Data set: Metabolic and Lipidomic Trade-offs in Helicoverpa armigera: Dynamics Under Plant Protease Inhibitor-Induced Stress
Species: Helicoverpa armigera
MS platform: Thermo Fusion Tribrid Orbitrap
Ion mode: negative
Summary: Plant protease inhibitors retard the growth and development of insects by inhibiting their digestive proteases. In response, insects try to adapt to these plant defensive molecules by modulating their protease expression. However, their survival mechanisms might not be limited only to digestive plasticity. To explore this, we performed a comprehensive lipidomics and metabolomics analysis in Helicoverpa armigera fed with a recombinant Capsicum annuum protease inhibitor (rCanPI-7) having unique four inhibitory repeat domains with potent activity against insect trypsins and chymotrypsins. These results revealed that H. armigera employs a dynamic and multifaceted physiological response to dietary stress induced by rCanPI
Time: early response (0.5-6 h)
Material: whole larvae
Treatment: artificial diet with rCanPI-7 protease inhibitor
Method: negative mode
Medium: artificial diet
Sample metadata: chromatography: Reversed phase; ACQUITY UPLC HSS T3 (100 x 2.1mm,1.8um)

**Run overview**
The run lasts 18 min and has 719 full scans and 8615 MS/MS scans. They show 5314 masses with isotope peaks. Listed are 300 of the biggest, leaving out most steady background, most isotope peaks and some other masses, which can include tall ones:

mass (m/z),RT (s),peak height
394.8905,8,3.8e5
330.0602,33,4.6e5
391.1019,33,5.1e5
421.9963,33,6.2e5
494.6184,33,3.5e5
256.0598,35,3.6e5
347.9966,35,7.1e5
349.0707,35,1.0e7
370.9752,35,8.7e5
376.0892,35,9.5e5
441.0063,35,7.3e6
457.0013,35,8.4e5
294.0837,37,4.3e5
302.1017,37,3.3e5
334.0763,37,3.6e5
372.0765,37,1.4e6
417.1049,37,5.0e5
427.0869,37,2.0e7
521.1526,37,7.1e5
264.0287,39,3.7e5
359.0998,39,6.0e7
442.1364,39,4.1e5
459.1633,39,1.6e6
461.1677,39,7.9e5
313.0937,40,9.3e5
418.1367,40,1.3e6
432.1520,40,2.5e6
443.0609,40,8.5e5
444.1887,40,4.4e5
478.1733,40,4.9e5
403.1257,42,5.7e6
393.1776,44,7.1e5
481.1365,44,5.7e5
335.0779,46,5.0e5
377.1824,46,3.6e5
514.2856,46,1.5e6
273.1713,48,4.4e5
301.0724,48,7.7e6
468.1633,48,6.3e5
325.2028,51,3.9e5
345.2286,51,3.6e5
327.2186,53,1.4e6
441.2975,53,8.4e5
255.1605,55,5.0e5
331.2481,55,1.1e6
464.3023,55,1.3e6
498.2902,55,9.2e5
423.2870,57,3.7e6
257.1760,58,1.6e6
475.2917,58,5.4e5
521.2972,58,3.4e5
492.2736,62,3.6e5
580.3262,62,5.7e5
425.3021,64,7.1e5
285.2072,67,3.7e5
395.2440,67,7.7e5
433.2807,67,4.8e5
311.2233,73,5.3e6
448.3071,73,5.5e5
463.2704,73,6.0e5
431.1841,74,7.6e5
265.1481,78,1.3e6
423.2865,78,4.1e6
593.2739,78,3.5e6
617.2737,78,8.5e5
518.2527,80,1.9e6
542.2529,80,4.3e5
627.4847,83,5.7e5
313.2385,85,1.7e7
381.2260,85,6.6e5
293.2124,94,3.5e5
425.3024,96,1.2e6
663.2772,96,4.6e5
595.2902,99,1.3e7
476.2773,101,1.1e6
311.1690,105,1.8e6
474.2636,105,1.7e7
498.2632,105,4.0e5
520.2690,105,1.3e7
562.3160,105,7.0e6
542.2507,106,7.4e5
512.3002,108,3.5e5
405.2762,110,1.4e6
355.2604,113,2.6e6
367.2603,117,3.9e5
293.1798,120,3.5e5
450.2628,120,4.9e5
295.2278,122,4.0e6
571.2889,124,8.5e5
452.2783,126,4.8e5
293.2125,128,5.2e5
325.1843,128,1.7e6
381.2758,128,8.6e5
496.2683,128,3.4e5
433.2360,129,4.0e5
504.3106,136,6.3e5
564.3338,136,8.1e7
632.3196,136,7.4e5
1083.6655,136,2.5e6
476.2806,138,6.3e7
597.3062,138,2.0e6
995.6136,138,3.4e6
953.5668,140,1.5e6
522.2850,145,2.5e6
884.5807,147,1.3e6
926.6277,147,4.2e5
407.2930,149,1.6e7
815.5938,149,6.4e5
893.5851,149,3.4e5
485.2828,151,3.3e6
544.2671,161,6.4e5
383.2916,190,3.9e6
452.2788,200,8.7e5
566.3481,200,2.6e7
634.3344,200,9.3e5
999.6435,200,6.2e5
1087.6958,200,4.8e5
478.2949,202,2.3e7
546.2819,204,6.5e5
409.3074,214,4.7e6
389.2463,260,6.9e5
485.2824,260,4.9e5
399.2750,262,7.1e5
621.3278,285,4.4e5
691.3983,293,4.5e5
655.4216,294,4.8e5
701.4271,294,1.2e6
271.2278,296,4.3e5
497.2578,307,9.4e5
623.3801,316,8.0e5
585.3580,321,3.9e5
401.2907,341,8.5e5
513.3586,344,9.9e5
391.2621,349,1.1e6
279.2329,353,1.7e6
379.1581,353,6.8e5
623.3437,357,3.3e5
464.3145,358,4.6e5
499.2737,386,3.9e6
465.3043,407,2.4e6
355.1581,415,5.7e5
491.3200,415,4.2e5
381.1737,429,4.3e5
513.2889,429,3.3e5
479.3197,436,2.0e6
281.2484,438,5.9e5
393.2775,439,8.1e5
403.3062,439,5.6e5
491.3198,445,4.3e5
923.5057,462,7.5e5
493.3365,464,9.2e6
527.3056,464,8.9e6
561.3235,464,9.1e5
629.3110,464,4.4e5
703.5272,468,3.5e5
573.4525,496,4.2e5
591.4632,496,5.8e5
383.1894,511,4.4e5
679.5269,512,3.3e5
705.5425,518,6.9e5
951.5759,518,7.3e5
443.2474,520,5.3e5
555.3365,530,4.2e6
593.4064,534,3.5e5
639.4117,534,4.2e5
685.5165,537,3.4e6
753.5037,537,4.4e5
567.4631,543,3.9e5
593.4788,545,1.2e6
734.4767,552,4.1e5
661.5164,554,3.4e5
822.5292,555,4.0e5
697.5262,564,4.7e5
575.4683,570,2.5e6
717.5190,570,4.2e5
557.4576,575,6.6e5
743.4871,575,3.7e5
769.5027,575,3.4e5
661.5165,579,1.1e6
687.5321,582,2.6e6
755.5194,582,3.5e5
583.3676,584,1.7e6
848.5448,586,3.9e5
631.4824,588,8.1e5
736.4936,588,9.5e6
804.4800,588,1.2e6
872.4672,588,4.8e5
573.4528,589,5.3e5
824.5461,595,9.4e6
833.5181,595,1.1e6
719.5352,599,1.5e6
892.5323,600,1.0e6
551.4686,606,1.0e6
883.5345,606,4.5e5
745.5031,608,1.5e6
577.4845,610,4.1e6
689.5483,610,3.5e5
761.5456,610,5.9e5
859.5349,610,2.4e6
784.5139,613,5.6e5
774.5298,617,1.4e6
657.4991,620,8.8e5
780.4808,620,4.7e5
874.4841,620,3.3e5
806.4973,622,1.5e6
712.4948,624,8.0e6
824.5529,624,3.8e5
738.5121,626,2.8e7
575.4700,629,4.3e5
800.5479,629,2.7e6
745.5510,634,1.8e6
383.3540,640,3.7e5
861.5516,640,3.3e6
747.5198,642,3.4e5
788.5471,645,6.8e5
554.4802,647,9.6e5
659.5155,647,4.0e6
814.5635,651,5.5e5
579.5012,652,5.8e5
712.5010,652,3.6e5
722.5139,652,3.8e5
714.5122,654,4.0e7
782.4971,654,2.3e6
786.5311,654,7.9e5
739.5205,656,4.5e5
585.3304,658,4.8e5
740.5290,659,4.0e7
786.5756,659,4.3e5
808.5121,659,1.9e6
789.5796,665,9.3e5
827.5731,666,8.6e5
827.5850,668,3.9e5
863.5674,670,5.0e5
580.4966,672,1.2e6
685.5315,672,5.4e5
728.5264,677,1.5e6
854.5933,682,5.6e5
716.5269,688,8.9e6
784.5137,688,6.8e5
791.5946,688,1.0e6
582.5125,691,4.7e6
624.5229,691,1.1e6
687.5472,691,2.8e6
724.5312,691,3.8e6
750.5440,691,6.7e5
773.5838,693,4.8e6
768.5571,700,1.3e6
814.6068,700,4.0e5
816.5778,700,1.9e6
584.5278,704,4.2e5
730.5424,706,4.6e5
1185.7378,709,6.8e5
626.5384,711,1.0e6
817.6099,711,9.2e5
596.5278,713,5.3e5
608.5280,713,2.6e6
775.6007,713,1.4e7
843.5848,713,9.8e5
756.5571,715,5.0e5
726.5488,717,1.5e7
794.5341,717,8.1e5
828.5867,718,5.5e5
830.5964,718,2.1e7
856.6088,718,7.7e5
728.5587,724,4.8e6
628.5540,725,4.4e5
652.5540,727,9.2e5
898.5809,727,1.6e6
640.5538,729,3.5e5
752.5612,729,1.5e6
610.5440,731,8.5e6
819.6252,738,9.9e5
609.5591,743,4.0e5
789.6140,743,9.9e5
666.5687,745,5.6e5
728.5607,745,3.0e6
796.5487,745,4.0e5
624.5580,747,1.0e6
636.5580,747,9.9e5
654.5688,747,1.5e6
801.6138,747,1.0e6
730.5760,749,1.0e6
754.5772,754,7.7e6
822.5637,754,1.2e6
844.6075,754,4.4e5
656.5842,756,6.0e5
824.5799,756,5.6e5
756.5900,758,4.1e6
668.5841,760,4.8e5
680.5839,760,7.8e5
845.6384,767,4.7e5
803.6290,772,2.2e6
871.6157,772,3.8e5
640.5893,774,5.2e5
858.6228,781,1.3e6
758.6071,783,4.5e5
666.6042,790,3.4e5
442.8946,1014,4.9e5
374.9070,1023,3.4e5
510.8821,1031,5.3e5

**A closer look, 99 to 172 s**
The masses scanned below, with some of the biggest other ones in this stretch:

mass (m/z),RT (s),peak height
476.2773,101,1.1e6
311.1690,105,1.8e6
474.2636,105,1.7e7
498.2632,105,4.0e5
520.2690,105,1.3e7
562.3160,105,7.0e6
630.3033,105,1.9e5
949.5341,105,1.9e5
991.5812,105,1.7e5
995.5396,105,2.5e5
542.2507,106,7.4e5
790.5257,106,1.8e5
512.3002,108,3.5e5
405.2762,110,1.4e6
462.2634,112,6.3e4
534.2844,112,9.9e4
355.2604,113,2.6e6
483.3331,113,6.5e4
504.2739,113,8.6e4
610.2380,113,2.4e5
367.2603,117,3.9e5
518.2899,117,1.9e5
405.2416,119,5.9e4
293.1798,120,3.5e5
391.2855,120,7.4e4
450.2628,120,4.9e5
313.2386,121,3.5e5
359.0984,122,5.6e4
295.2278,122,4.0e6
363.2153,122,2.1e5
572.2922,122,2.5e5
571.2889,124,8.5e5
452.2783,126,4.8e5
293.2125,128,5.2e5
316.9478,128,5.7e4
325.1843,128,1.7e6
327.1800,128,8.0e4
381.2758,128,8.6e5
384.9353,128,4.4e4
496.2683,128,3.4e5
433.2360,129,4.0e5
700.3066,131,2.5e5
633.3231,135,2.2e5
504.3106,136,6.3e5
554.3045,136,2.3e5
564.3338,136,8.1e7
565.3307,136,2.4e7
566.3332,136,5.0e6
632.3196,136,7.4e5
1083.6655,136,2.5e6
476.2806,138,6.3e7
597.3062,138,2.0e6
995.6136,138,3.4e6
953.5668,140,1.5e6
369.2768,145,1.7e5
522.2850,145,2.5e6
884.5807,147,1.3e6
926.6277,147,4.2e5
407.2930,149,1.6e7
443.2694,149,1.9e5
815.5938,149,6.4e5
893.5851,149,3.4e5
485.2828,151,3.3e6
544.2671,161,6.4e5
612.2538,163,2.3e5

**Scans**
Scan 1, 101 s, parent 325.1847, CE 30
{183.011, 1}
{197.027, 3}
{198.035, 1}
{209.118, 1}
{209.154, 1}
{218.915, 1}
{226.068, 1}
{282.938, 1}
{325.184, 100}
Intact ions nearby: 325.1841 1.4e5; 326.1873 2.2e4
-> Ion C18H29O3S-, likely [M-H]- of C18H30O3S; structure open. Estimated probability 0.95. Class: Benzene and substituted derivatives.
Peak assignments: 183.011 C8H7O3S- | 197.027 C9H9O3S- | 198.035 C9H10O3S-• | 209.118 C12H17O3- | 209.154 C13H21O2- | 226.068 C11H14O3S-• | 325.184 C18H29O3S- precursor
Ranked candidates for C18H30O3S [M-H]-: 4-dodecan-3-ylbenzenesulfonic acid, CCCCCCCCCC(CC)c1ccc(S(=O)(=O)O)cc1, p=0.28 | something else, p=0.72

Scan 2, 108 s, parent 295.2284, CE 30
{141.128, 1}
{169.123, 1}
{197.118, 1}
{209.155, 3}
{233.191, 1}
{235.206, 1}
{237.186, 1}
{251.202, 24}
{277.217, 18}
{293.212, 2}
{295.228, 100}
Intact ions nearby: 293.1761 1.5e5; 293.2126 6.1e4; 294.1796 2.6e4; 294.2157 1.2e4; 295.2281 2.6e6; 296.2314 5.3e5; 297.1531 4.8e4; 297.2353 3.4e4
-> Ion formula C18H31O3-; adduct and structure open. Estimated probability 1.00. Class: Fatty Acyls.
Peak assignments: 209.155 C13H21O2- (C5H10O lost) | 251.202 C16H27O2- (C2H4O lost) | 277.217 C18H29O2- (H2O lost) | 295.228 C18H31O3- precursor

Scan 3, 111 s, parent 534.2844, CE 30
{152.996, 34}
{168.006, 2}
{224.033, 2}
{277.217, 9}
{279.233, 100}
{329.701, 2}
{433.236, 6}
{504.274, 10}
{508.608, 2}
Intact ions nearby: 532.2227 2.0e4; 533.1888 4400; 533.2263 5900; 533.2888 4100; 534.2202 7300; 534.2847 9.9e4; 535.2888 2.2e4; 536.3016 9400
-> Tentative composition C23H46NNaO9P-. This ion alone may not settle the call. Estimated probability 0.87.
Peak assignments: 277.217 C18H29O2- | 279.233 C18H31O2-

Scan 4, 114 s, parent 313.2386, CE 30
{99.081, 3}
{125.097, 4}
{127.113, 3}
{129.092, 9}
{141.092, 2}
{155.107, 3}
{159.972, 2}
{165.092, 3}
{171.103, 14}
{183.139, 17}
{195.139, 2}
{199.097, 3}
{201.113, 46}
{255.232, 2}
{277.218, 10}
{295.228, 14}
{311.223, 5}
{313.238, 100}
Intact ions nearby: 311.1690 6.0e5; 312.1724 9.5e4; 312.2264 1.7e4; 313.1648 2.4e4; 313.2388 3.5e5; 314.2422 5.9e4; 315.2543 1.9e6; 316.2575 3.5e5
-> Ion C18H33O4-, likely [M-H]- of C18H34O4; structure open. Estimated probability 0.99. Class: Fatty Acyls.
Peak assignments: 99.081 C6H11O- | 125.097 C8H13O- | 127.113 C8H15O- | 129.092 C7H13O2- | 155.107 C9H15O2- | 165.092 C10H13O2- | 171.103 C9H15O3- | 183.139 C11H19O2- | 195.139 C12H19O2- | 199.097 C10H15O4- | 201.113 C10H17O4- | 255.232 C16H31O2- (C2H2O2 lost) | 277.218 C18H29O2- (2 H2O lost) | 295.228 C18H31O3- (H2O lost) | 313.238 C18H33O4- precursor

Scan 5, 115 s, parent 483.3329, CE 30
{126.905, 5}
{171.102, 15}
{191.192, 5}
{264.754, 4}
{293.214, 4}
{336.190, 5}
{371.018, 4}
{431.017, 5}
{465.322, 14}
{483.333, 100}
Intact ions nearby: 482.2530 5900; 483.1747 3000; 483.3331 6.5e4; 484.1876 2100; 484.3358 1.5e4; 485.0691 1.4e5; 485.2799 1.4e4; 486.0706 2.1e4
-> Tentative composition C27H47O7-.

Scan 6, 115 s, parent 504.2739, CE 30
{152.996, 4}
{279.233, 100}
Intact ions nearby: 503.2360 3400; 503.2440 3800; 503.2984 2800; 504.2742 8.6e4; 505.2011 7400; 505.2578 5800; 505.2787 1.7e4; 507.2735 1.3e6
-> Ion C24H43NO8P-, likely [M-H]- of C24H44NO8P; structure open. Estimated probability 0.78. Class: Glycerophospholipids. This scan alone may not settle the call.
Peak assignments: 152.996 C3H6O5P- | 279.233 C18H31O2-
Ranked candidates for C24H44NO8P [M-H]-: CCCCCC=CCC=CCCCCCCCC(=O)OCC(O)COP(=O)(O)OCCNC=O (in silico), p=0.10 | CCCCC=CCC=CCCCCCCCC(=O)NCCOP(=O)(O)OCC(O)COC(C)=O, p=0.07 | something else, p=0.83

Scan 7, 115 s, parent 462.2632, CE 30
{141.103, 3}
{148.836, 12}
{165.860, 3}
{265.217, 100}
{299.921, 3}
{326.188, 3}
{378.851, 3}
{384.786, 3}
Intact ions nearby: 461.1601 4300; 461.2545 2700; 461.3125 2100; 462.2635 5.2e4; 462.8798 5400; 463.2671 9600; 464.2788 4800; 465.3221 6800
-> Tentatively the lipid LPE 17:2 (C22H42NO7P, [M-H]-). Estimated probability 0.57.
Peak assignments: 265.217 C17H29O2-

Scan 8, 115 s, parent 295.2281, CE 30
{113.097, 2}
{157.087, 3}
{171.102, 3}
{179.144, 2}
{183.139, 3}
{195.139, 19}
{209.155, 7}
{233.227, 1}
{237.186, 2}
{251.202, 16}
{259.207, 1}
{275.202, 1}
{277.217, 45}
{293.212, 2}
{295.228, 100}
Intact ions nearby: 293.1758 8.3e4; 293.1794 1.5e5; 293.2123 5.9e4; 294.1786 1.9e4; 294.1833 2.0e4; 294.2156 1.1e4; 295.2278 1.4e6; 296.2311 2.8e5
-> Ion formula C18H31O3-; adduct and structure open. Estimated probability 1.00. Class: Fatty Acyls.
Peak assignments: 157.087 C8H13O3- | 171.102 C9H15O3- | 183.139 C11H19O2- | 195.139 C12H19O2- | 209.155 C13H21O2- (C5H10O lost) | 237.186 C15H25O2- (C3H6O lost) | 251.202 C16H27O2- (C2H4O lost) | 277.217 C18H29O2- (H2O lost) | 295.228 C18H31O3- precursor

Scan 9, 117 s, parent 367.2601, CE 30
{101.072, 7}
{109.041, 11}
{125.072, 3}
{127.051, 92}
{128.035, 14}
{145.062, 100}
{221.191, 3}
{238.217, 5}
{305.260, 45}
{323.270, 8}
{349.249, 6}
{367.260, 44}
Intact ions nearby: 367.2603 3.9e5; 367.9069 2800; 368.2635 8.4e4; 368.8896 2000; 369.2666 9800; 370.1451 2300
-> Tentatively the lipid FA 15:1 amide of glutamine (C20H36N2O4, [M-H]-). Estimated probability 0.62.
Peak assignments: 101.072 C4H9N2O- | 109.041 C5H5N2O- | 127.051 C5H7N2O2- | 128.035 C5H6NO3- | 145.062 C5H9N2O3- | 238.217 C15H28NO- | 305.260 C19H33N2O- (CH2O3 lost) | 323.270 C19H35N2O2- (CO2 lost) | 349.249 C20H33N2O3- (H2O lost) | 367.260 C20H35N2O4- precursor

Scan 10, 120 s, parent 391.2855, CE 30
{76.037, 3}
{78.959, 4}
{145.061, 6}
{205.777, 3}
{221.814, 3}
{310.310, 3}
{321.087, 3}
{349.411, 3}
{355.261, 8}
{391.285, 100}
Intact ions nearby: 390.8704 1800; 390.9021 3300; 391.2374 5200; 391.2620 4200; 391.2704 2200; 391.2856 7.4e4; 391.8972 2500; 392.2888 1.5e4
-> Tentative composition C24H39O4-.

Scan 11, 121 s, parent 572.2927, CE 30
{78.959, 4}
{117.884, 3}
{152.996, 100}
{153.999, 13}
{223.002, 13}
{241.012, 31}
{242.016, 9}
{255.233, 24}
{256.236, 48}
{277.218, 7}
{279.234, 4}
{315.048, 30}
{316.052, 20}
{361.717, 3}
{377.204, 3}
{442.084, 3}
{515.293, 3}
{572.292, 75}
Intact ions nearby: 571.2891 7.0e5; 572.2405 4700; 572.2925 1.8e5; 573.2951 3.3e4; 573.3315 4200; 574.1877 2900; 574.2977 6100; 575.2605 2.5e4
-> Ion formula C25H48O12P-; adduct and structure open. Estimated probability 0.98. Class: Glycerophospholipids. What was isolated is the M+1 isotope of that ion.

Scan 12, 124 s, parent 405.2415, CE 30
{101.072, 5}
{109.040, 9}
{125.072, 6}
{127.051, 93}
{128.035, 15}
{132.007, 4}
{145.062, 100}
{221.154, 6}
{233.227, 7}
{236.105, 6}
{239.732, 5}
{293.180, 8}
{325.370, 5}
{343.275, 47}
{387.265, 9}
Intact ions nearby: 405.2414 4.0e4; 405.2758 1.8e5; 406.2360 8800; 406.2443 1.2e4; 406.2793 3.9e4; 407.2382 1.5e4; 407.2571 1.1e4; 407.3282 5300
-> Unknown. The spectrum may be mixed.

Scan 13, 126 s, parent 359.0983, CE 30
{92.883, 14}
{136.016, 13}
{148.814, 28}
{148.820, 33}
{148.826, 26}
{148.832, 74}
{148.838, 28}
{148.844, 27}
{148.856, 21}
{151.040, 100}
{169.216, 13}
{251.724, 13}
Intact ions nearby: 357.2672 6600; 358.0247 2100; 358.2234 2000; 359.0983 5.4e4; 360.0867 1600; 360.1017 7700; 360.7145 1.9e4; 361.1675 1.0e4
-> Ion C15H19O10-, likely [M+HCOO]- of C14H18O8; structure open. Some main peaks are unassigned, so the spectrum may be mixed.

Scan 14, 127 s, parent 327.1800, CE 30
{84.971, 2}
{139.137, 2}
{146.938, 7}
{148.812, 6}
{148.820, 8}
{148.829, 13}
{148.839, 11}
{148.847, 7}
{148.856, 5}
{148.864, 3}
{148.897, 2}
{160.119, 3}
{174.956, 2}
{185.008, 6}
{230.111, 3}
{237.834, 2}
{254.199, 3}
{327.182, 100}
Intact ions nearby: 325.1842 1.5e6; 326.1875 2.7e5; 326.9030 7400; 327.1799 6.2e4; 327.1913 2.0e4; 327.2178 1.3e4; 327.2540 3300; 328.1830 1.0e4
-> Tentative composition C18H29O3S-. What was isolated is the M+2 isotope of that ion.

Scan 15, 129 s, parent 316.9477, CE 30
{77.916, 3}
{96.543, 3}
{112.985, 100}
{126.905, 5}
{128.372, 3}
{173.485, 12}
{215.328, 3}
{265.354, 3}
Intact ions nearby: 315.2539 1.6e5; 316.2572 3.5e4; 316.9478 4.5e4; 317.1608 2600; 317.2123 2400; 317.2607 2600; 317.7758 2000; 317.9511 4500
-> Reads as inorganic or metal-containing ion. This scan alone may not settle the call. Estimated probability 0.78.

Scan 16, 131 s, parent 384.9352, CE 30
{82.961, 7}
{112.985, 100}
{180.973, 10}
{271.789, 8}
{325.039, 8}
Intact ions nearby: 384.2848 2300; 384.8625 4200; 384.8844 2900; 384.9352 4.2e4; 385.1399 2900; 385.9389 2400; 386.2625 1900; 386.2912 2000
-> Reads as inorganic or metal-containing ion. Estimated probability 0.65.

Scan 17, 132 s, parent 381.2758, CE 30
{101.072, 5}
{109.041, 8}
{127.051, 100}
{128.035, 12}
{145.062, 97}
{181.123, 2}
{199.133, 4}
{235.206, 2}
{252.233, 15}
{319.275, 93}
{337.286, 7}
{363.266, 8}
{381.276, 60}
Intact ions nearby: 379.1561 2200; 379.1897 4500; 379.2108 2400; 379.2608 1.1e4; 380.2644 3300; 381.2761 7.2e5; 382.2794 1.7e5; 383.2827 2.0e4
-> Ion formula C21H37N2O4-; adduct and structure open. Estimated probability 1.00. Class: Carboxylic acids and derivatives.
Peak assignments: 101.072 C4H9N2O- | 109.041 C5H5N2O- | 127.051 C5H7N2O2- | 128.035 C5H6NO3- | 145.062 C5H9N2O3- | 199.133 C11H19O3- | 252.233 C16H30NO- | 319.275 C20H35N2O- (CH2O3 lost) | 337.286 C20H37N2O2- (CO2 lost) | 363.266 C21H35N2O3- (H2O lost) | 381.276 C21H37N2O4- precursor

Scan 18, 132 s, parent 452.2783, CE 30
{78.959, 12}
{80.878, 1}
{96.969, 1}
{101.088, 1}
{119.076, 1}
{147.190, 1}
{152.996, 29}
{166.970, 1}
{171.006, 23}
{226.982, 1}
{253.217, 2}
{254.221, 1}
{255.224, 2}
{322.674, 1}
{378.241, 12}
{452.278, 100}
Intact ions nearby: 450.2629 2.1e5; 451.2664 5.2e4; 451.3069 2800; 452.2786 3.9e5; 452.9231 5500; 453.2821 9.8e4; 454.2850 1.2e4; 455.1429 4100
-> Ion formula C21H43NO7P-; adduct and structure open. Estimated probability 1.00. Class: Glycerophospholipids.
Peak assignments: 78.959 O3P- | 152.996 C3H6O5P- | 171.006 C3H8O6P- | 253.217 C16H29O2- | 378.241 C18H37NO5P- (C3H6O2 lost) | 452.278 C21H43NO7P- precursor

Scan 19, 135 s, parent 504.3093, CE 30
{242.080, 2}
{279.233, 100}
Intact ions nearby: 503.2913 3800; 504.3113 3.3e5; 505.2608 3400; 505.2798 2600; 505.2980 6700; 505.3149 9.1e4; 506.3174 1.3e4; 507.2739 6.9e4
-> Ion C25H47NO7P-, likely [M-H]- of C25H48NO7P; structure open. Estimated probability 0.99. Class: Glycerophospholipids.
Peak assignments: 279.233 C18H31O2-
Ranked candidates for C25H48NO7P [M-H]-: CCCCCC=CCC=CCCCCCCCC(=O)OCC(O)COP(=O)(O)OCCN(C)C (in silico), p=0.13 | CCCCCC=CCC=CCCCCCCCC(=O)OC(CO)COP(=O)(O)OCCN(C)C, p=0.13 | something else, p=0.74

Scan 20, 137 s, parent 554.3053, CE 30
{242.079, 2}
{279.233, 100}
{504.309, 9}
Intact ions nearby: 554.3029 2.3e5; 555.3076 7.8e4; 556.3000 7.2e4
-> Tentatively the lipid LPC 18:2 (C26H50NO7P, [M+Cl]-). Estimated probability 0.69.
Peak assignments: 279.233 C18H31O2-

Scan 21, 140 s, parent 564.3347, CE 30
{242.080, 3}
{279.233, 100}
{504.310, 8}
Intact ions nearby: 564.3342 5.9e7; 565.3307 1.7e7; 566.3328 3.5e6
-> Elutes with scan 20, and the two masses fit one molecule, C26H50NO7P, as [M+Cl]- there and [M+HCOO]- here. The ion is then C27H51NO9P-.
Peak assignments: 279.233 C18H31O2- | 504.310 C25H47NO7P- (C2H4O2 lost)

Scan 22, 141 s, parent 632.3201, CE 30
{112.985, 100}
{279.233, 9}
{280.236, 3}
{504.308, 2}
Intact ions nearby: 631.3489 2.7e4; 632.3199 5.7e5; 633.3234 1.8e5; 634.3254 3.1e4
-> Elutes with scan 20, and the two masses fit one molecule, C26H50NO7P, as [M+Cl]- there and [M+CF3COO]- here. From this scan alone: Ion formula C28H52NNaO11P-; adduct and structure open. This ion alone may not settle the call. Estimated probability 0.98.
Peak assignments: 112.985 C2H2NaO4- | 279.233 C18H31O2-

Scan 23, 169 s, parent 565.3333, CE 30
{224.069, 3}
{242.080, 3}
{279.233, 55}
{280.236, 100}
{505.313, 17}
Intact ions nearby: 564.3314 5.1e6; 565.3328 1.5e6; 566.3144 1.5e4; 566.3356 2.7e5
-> Ion formula C27H51NO9P-; adduct and structure open. What was isolated is the M+1 isotope of that ion.

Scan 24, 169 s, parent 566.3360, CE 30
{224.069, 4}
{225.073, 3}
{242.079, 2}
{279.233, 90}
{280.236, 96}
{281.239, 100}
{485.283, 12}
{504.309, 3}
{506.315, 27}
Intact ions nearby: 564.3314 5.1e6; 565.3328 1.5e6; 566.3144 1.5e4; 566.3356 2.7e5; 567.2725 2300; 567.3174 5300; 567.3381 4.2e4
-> Probably LPC 18:2, C26H50NO7P, as [M+HCOO]-. What was isolated is the M+2 isotope of that ion. Estimated probability 0.84.

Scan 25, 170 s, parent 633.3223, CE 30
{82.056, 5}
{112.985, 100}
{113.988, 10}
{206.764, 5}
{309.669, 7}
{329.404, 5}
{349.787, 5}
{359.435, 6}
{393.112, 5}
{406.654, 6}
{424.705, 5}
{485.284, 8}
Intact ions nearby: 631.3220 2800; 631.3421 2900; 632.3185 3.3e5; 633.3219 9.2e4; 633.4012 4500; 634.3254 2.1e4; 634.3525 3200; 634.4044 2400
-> Tentative formulas, best first: C25H53N4O10S2-, score 0.16.

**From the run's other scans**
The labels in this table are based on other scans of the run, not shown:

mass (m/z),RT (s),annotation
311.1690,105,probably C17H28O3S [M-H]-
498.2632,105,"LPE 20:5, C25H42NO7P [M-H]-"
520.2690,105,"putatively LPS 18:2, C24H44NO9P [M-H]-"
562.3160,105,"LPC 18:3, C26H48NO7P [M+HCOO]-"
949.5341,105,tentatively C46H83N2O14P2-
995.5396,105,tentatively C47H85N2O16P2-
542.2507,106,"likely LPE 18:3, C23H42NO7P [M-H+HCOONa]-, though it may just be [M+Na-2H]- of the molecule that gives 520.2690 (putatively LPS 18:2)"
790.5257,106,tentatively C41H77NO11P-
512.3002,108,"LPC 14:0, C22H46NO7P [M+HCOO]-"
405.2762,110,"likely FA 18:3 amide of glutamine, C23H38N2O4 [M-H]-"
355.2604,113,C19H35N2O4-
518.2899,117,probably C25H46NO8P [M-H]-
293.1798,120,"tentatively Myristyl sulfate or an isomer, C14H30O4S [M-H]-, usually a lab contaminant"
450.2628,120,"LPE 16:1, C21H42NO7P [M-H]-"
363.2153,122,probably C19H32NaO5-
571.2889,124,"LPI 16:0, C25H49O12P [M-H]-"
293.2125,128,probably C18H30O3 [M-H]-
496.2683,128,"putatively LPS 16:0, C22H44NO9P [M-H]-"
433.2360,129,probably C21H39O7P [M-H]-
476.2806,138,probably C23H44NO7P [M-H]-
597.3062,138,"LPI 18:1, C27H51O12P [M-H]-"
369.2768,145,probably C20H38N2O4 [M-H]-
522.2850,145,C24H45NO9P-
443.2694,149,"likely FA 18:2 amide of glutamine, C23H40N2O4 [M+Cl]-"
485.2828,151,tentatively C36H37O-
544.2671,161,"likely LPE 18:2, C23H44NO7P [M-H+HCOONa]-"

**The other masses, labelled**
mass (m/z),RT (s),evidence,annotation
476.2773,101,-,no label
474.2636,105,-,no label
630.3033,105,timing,probably [M+HCOO+HCOONa]- of the molecule that gives 562.3160 (LPC 18:3)
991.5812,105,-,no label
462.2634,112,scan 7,"tentatively LPE 17:2, C22H42NO7P [M-H]-"
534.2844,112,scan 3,tentatively C23H46NNaO9P-
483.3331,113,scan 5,tentatively C27H47O7-
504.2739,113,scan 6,probably C24H44NO8P [M-H]-
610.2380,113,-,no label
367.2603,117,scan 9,"tentatively FA 15:1 amide of glutamine, C20H36N2O4 [M-H]-"
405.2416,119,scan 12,no label
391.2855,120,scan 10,tentatively C24H39O4-
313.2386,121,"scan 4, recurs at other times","probably C18H34O4 [M-H]- (perhaps background, or a peak's tail)"
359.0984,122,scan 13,probably C14H18O8 [M+HCOO]- (the spectrum may be mixed)
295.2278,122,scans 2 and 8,C18H31O3-
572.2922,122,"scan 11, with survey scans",probably an isotope peak of 571.2889
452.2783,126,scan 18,C21H43NO7P-
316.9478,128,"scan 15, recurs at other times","probably an inorganic or metal-containing ion (perhaps background, or a peak's tail)"
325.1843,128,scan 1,probably C18H30O3S [M-H]-
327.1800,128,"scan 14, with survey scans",probably an isotope peak of 325.1843
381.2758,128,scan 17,C21H37N2O4-
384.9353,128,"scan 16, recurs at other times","probably an inorganic or metal-containing ion (perhaps background, or a peak's tail)"
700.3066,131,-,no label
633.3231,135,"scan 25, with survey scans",probably an isotope peak of 632.3196
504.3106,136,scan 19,probably C25H48NO7P [M-H]-
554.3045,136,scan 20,"tentatively LPC 18:2, C26H50NO7P [M+Cl]-"
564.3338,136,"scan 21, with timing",probably [M+HCOO]- of the molecule that gives 554.3045 (tentatively LPC 18:2)
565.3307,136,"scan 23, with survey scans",probably an isotope peak of 564.3338
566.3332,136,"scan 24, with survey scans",probably an isotope peak of 564.3338
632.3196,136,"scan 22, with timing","probably C28H52NNaO11P-, though it may just be [M+CF3COO]- of the molecule that gives 554.3045 (tentatively LPC 18:2)"
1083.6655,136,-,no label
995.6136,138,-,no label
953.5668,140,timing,probably [2M-H]- of the molecule that gives 476.2806 (C23H44NO7P)
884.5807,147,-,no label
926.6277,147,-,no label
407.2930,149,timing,probably [M-H]- of the molecule that gives 443.2694 (likely FA 18:2 amide of glutamine)
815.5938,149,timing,probably [2M-H]- of the molecule that gives 443.2694 (likely FA 18:2 amide of glutamine)
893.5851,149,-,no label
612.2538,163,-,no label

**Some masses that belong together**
- At 105 s, 2 masses probably come from one molecule, LPC 18:3 (C26H48NO7P): 562.3160 [M+HCOO]- and 630.3033 [M+HCOO+HCOONa]-.
- At 136 s, 2 masses probably come from one molecule, tentatively LPC 18:2 (C26H50NO7P): 554.3045 [M+Cl]- and 564.3338 [M+HCOO]-.
- At 138 s, 2 masses probably come from one molecule, C23H44NO7P: 476.2806 [M-H]- and 953.5668 [2M-H]-.
- At 149 s, 3 masses probably come from one molecule, likely FA 18:2 amide of glutamine (C23H40N2O4): 443.2694 [M+Cl]-, 407.2930 [M-H]- and 815.5938 [2M-H]-.